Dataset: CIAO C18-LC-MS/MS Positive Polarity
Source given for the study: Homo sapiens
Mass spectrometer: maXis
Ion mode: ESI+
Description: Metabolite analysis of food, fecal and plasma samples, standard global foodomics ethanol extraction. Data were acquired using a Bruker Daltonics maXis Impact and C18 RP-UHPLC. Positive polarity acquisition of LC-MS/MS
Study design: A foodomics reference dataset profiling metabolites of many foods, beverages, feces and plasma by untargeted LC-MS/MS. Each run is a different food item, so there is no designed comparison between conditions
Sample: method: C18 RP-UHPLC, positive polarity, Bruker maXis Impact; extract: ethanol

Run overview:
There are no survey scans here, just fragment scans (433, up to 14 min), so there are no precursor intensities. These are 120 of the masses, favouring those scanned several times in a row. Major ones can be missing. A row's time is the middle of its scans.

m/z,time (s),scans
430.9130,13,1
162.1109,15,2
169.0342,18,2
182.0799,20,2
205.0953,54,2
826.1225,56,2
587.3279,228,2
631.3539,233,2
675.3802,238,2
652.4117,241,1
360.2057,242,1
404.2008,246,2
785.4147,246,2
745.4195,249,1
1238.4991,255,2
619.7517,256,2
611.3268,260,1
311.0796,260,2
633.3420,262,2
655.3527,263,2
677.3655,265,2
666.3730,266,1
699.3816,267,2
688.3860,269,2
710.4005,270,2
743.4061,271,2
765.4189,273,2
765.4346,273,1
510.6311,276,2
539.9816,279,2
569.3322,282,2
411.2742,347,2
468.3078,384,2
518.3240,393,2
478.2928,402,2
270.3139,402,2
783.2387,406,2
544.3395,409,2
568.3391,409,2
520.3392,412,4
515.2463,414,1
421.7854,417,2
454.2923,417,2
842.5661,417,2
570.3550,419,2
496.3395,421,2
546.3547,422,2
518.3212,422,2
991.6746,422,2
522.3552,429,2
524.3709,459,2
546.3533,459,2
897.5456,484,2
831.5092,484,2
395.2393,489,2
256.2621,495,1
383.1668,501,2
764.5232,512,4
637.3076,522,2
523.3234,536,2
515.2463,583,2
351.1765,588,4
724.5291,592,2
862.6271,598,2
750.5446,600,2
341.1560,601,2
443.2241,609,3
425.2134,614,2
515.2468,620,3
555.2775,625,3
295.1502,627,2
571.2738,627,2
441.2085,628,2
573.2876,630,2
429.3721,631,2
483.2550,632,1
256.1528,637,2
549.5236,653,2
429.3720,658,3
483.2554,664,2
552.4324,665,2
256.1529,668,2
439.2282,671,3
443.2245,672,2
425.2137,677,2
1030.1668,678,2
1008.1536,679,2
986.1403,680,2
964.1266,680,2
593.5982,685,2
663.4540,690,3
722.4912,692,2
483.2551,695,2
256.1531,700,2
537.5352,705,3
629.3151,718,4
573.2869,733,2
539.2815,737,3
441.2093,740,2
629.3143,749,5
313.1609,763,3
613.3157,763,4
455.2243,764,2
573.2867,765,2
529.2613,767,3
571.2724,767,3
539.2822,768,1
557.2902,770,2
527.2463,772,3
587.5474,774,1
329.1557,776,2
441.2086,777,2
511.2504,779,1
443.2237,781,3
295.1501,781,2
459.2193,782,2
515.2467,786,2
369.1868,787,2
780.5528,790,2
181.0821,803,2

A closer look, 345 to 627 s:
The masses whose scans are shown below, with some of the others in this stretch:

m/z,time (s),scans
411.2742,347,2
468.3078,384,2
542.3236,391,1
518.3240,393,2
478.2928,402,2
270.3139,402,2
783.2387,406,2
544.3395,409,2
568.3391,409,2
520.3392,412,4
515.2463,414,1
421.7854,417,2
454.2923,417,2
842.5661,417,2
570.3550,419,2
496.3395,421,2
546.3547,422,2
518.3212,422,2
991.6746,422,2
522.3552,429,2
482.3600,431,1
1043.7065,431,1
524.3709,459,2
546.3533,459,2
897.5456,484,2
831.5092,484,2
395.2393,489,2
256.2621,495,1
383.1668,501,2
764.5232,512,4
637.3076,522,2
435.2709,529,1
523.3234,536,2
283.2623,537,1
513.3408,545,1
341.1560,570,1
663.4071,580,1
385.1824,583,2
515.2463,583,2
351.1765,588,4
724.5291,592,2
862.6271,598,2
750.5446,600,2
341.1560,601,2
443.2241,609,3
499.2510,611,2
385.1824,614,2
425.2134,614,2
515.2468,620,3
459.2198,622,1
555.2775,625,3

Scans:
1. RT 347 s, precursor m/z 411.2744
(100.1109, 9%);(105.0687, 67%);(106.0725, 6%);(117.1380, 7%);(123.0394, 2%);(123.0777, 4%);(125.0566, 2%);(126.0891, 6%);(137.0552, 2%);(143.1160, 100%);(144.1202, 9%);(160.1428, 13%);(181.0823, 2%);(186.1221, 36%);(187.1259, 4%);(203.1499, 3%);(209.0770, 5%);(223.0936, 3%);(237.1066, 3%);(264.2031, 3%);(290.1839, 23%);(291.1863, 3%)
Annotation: [M+H]+ of C24H34N4O2, probably CC(NC(=O)NCCCCCCNC(=O)NC(C)c1ccccc1)c1ccccc1. Likely class: Benzene and substituted derivatives.
Peak formulas, by exact mass:
  m/z 290.1839 C16H24N3O2+ (piece *C(=O)NCCCCCCNC(=O)NC(C)c1ccccc1)
  m/z 186.1221 C8H16N3O2+
  m/z 160.1428 C7H18N3O+
  m/z 143.1160 C7H15N2O+
  m/z 126.0891 C7H12NO+
  m/z 117.1380 C6H17N2+
  m/z 105.0687 C8H9+ (piece *C(C)c1ccccc1)
  m/z 100.1109 C6H14N+
Structure candidates for C24H34N4O2 [M+H]+, most likely first:
  CC(NC(=O)NCCCCCCNC(=O)NC(C)c1ccccc1)c1ccccc1: 78%
  not listed: 22%

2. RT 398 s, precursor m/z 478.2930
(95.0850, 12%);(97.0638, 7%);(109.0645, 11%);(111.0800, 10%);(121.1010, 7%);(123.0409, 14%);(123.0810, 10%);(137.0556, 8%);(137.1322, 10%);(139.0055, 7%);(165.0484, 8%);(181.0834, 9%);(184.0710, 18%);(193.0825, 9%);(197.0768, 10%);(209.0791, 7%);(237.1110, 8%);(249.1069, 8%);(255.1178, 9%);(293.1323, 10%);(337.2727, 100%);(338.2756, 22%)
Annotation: Best ion formula, uncertain: C23H45NO7P+. Likely class: Glycerophospholipids.
Peak formulas, by exact mass:
  m/z 337.2727 C21H37O3+
  m/z 184.0710 C5H15NO4P+
  m/z 137.1322 C10H17+
  m/z 121.1010 C9H13+
  m/z 111.0800 C7H11O+
  m/z 109.0645 C7H9O+
  m/z 97.0638 C6H9O+
  m/z 95.0850 C7H11+

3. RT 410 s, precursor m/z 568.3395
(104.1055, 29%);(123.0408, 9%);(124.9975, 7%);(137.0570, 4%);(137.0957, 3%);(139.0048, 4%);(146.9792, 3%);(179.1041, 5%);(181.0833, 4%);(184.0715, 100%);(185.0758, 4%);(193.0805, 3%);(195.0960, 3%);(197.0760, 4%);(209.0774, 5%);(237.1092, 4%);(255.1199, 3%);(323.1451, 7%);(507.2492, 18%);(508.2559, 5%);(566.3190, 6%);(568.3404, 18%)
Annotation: Likely the lipid LPC 22:6 (C30H50NO7P, [M+H]+).
Peak formulas, by exact mass:
  m/z 568.3404 precursor
  m/z 184.0715 C5H15NO4P+
  m/z 179.1041 C11H15O2+
  m/z 124.9975 C2H6O4P+
  m/z 104.1055 C5H14NO+

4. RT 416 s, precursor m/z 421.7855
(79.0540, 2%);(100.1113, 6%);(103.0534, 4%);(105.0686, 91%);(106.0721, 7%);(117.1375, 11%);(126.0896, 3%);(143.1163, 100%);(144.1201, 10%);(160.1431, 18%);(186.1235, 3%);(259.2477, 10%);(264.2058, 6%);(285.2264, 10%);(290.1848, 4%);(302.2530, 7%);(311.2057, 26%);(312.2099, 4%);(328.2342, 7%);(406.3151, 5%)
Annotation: Small ions: 160.1431 C7H18N3O+, 117.1375 C6H17N2+, 105.0686 C8H9+, 100.1113 C6H14N+.

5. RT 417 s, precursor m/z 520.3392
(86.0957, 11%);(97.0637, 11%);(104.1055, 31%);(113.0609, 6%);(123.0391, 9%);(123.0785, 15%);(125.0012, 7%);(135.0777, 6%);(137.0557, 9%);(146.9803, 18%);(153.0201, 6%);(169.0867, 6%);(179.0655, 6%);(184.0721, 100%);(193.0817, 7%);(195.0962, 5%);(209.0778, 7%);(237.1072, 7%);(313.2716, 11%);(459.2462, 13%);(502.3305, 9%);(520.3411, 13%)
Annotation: Likely the lipid LPC 18:2 (C26H50NO7P, [M+H]+).
Peak formulas, by exact mass:
  m/z 313.2716 C19H37O3+
  m/z 184.0721 C5H15NO4P+
  m/z 104.1055 C5H14NO+
  m/z 97.0637 C6H9O+
  m/z 86.0957 C5H12N+

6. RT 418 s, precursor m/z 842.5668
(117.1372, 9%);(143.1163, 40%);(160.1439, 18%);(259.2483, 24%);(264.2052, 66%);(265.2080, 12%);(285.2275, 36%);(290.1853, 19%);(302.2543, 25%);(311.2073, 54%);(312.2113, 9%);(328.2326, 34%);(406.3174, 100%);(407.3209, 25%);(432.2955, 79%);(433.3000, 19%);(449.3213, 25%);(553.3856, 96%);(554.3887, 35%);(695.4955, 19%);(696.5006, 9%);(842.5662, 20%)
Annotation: Small ions: 160.1439 C7H18N3O+, 117.1372 C6H17N2+.

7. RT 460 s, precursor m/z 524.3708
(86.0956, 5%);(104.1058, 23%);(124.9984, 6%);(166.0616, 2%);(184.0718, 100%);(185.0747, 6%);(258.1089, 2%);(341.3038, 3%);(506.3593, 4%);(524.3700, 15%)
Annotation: [M+H]+ of LPC 18:0, C26H54NO7P (rule-based lipid annotation).
Peak formulas, by exact mass:
  m/z 524.3700 precursor
  m/z 506.3593 C26H53NO6P+ (H2O lost)
  m/z 184.0718 C5H15NO4P+
  m/z 124.9984 C2H6O4P+
  m/z 104.1058 C5H14NO+
  m/z 86.0956 C5H12N+

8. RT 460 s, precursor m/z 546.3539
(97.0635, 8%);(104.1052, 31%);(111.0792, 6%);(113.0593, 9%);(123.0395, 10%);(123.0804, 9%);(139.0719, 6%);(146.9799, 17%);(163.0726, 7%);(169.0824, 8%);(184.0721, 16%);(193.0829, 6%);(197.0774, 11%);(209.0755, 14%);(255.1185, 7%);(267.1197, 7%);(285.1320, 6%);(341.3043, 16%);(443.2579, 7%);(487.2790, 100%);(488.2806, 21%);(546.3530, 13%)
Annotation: Appears at about the same time as scan 7, and together they fit one molecule, C26H54NO7P, as [M+H]+ there and [M+Na]+ here. So this ion is probably C26H54NNaO7P+.

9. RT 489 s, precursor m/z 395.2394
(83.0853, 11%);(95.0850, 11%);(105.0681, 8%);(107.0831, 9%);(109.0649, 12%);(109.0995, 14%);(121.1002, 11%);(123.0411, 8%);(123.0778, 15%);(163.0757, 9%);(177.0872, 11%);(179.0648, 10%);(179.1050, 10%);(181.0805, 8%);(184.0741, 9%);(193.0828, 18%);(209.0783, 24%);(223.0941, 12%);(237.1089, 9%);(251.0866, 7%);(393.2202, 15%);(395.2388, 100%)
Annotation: Small ions: 121.1002 C9H13+, 109.0649 C7H9O+, 95.0850 C7H11+, 83.0853 C6H11+.

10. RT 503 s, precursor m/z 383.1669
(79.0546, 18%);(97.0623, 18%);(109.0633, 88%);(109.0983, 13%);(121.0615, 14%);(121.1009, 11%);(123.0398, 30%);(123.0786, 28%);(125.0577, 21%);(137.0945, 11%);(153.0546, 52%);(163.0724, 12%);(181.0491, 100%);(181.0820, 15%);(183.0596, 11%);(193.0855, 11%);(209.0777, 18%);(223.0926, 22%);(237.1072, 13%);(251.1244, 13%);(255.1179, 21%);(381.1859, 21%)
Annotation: Losses from the precursor: C5H8O4 to 251.1244. Small ions: 121.1009 C9H13+, 79.0546 C6H7+.

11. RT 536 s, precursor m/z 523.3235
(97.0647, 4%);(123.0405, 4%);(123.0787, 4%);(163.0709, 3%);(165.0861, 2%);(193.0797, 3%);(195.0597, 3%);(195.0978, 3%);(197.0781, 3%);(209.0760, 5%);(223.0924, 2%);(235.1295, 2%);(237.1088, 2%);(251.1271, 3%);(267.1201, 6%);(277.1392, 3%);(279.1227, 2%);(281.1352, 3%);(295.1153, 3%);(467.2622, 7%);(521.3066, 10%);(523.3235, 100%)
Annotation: Small ions: 97.0647 C6H9O+.

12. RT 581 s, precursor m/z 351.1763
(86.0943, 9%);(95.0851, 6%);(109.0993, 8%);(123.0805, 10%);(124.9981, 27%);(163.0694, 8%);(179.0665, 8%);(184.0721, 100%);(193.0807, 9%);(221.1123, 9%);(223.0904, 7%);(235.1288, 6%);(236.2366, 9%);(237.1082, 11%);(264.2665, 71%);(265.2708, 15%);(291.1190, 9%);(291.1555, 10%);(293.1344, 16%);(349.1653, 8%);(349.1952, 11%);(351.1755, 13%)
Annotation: Small ions: 95.0851 C7H11+, 86.0943 C5H12N+.

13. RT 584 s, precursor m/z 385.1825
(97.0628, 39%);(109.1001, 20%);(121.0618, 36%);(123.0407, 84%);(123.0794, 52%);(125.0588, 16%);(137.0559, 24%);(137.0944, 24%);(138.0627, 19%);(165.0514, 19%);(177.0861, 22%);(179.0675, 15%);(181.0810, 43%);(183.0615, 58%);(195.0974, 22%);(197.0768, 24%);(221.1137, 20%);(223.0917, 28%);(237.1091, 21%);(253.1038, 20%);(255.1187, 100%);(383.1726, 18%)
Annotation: Small ions: 109.1001 C8H13+. Candidate ion formulas, none certain: C17H30NaO8+ 0.14.

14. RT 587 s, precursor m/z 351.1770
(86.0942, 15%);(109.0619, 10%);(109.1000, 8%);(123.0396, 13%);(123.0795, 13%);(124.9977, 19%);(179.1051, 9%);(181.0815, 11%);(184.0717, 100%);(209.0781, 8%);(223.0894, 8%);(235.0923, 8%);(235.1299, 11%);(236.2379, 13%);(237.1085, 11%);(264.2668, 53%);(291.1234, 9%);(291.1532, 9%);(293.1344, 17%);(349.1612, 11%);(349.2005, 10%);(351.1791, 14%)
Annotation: Small ions: 109.1000 C8H13+.

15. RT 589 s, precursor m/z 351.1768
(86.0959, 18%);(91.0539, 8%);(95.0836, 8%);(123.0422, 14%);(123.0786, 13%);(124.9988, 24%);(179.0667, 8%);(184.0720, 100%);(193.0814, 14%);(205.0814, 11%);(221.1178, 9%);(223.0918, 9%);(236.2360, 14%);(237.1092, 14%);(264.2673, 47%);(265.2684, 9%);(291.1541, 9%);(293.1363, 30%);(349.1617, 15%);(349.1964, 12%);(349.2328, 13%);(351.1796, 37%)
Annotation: Small ions: 91.0539 C7H7+, 86.0959 C5H12N+.

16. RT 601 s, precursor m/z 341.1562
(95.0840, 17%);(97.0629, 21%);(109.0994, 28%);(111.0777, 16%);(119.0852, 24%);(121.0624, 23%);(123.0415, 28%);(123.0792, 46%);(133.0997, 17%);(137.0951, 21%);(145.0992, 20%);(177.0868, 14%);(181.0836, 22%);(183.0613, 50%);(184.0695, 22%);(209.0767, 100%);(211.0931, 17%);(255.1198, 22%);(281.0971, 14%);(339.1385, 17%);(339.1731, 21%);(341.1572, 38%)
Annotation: C15H26NaO7+; most likely C15H26O7 as [M+Na]+. No structure assigned. This scan alone may not settle the call.
Peak formulas, by exact mass:
  m/z 341.1572 precursor
  m/z 281.0971 C12H18NaO6+ (C3H8O lost)
  m/z 183.0613 C7H12NaO4+
  m/z 177.0868 C9H14NaO2+
  m/z 145.0992 C11H13+
  m/z 137.0951 C9H13O+
  m/z 133.0997 C10H13+
  m/z 119.0852 C9H11+
  m/z 111.0777 C5H12NaO+
  m/z 109.0994 C8H13+
  m/z 97.0629 C6H9O+
  m/z 95.0840 C7H11+

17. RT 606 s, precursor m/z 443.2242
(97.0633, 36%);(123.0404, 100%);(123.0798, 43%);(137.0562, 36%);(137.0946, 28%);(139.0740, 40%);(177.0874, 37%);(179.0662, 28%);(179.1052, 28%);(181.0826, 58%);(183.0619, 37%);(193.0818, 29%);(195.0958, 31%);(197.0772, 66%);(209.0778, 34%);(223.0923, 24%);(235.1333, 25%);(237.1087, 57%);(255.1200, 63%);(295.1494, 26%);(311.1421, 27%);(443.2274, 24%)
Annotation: Best ion formula, uncertain: C20H36NaO9+. This scan alone may not settle the call.
Peak formulas, by exact mass:
  m/z 311.1421 C14H24NaO6+
  m/z 295.1494 C14H24NaO5+
  m/z 179.1052 C11H15O2+
  m/z 179.0662 C8H12NaO3+
  m/z 177.0874 C9H14NaO2+
  m/z 139.0740 C8H11O2+
  m/z 137.0946 C9H13O+
  m/z 97.0633 C6H9O+

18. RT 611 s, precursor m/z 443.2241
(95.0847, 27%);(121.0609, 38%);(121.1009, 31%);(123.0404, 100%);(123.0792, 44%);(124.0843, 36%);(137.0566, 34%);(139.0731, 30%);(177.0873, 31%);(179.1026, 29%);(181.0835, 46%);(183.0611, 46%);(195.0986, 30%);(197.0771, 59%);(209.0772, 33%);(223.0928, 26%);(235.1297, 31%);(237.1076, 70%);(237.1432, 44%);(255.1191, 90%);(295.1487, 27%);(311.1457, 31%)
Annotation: Best ion formula, uncertain: C20H36NaO9+. This scan alone may not settle the call.
Peak formulas, by exact mass:
  m/z 311.1457 C14H24NaO6+
  m/z 295.1487 C14H24NaO5+
  m/z 237.1432 C12H22NaO3+
  m/z 183.0611 C7H12NaO4+
  m/z 179.1026 C9H16NaO2+
  m/z 177.0873 C9H14NaO2+
  m/z 139.0731 C8H11O2+
  m/z 121.1009 C9H13+
  m/z 121.0609 C6H10NaO+
  m/z 95.0847 C7H11+

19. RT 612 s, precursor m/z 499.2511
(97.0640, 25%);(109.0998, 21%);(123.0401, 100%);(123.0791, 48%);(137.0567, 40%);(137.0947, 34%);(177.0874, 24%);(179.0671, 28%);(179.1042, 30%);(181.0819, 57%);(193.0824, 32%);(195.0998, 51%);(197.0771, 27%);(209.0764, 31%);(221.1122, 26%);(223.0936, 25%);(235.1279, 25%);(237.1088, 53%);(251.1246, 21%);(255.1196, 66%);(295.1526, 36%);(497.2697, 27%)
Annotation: Small ions: 109.0998 C8H13+. Candidate ion formulas, none certain: C23H40NaO10+ 0.12.

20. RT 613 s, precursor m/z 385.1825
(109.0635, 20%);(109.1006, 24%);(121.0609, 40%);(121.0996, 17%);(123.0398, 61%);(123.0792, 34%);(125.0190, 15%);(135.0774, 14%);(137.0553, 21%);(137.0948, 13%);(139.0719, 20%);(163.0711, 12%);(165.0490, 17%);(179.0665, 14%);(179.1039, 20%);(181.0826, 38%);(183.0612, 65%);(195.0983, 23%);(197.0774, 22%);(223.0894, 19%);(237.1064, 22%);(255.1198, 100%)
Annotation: Small ions: 121.0996 C9H13+, 109.1006 C8H13+. Candidate ion formulas, none certain: C17H30NaO8+ 0.19.

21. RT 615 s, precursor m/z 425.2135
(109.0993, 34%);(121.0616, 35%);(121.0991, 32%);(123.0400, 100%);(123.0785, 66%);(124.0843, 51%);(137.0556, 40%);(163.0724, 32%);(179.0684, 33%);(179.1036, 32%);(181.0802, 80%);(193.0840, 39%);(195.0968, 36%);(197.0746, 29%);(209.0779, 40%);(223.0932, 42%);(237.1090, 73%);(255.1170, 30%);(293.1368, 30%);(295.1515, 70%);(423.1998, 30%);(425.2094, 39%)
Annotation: C20H34NaO8+; most likely C20H34O8 as [M+Na]+. No structure assigned.
Peak formulas, by exact mass:
  m/z 425.2094 precursor
  m/z 295.1515 C16H23O5+
  m/z 179.0684 C10H11O3+
  m/z 121.0991 C9H13+
  m/z 121.0616 C6H10NaO+
  m/z 109.0993 C8H13+

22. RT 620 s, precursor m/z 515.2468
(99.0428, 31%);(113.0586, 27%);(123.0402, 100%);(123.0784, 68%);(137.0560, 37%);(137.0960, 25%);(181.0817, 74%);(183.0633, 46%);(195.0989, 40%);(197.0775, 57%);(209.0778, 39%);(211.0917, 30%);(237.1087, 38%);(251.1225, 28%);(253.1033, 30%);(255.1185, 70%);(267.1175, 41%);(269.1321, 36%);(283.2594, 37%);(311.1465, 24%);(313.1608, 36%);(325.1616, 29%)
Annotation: No annotation.

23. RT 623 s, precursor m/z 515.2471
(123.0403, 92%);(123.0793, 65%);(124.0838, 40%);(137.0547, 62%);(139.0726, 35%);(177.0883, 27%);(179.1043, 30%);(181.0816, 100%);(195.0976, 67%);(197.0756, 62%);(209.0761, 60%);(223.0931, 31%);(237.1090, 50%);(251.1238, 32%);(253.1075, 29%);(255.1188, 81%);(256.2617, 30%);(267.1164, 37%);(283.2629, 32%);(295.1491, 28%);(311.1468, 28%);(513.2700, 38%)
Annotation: No confident match or formula.

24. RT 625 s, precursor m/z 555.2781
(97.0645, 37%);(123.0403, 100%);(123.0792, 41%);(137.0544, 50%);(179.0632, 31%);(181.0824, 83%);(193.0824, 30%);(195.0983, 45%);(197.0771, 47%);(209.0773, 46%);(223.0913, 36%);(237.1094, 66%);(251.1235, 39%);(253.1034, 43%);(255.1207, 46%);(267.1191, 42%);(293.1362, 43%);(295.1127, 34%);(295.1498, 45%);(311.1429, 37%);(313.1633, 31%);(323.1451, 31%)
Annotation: Small ions: 97.0645 C6H9O+.

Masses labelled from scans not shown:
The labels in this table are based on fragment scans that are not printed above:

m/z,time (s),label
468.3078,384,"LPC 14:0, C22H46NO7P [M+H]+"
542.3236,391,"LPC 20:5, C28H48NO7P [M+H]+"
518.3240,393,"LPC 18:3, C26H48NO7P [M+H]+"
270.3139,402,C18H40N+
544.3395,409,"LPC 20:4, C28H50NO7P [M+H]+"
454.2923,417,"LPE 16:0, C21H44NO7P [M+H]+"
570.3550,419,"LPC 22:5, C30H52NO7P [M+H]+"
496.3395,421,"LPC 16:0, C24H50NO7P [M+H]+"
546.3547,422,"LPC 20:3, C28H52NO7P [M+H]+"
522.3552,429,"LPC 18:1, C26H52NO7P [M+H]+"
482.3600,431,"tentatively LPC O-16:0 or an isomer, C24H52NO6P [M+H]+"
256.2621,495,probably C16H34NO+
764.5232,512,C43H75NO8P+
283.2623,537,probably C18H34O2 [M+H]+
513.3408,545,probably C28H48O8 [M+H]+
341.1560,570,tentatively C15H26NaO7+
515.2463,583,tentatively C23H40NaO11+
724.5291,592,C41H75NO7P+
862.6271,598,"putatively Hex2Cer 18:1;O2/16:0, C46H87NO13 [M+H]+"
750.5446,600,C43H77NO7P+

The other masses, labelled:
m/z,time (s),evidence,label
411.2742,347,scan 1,"likely CC(NC(=O)NCCCCCCNC(=O)NC(C)c1ccccc1)c1ccccc1, C24H34N4O2 [M+H]+"
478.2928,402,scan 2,tentatively C23H45NO7P+
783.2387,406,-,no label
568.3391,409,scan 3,"likely LPC 22:6, C30H50NO7P [M+H]+"
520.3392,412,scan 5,"likely LPC 18:2, C26H50NO7P [M+H]+"
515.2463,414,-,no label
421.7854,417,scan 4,no label
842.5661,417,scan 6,no label
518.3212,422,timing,probably [M+Na]+ of the molecule that gives 496.3395 (LPC 16:0)
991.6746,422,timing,probably [2M+H]+ of the molecule that gives 496.3395 (LPC 16:0)
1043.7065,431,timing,probably [2M+H]+ of the molecule that gives 522.3552 (LPC 18:1)
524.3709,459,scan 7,"LPC 18:0, C26H54NO7P [M+H]+"
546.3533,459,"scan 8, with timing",probably [M+Na]+ of the molecule that gives 524.3709 (LPC 18:0)
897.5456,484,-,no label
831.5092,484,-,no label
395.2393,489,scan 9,no label
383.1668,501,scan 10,no label
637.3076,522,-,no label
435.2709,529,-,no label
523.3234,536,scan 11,no label
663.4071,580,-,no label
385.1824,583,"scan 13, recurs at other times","no label (perhaps background, or a peak's tail)"
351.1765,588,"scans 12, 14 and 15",no label
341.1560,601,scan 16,probably C15H26O7 [M+Na]+
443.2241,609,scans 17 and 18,tentatively C20H36NaO9+
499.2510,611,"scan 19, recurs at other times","no label (perhaps background, or a peak's tail)"
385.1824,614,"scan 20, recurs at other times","no label (perhaps background, or a peak's tail)"
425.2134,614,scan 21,probably C20H34O8 [M+Na]+
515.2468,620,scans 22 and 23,no label
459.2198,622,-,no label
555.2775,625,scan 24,no label

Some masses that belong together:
- At 421 s, 3 masses probably come from one molecule, LPC 16:0 (C24H50NO7P): 496.3395 [M+H]+, 518.3212 [M+Na]+ and 991.6746 [2M+H]+.
- At 429 s, 2 masses probably come from one molecule, LPC 18:1 (C26H52NO7P): 522.3552 [M+H]+ and 1043.7065 [2M+H]+.
- At 459 s, 2 masses probably come from one molecule, LPC 18:0 (C26H54NO7P): 524.3709 [M+H]+ and 546.3533 [M+Na]+.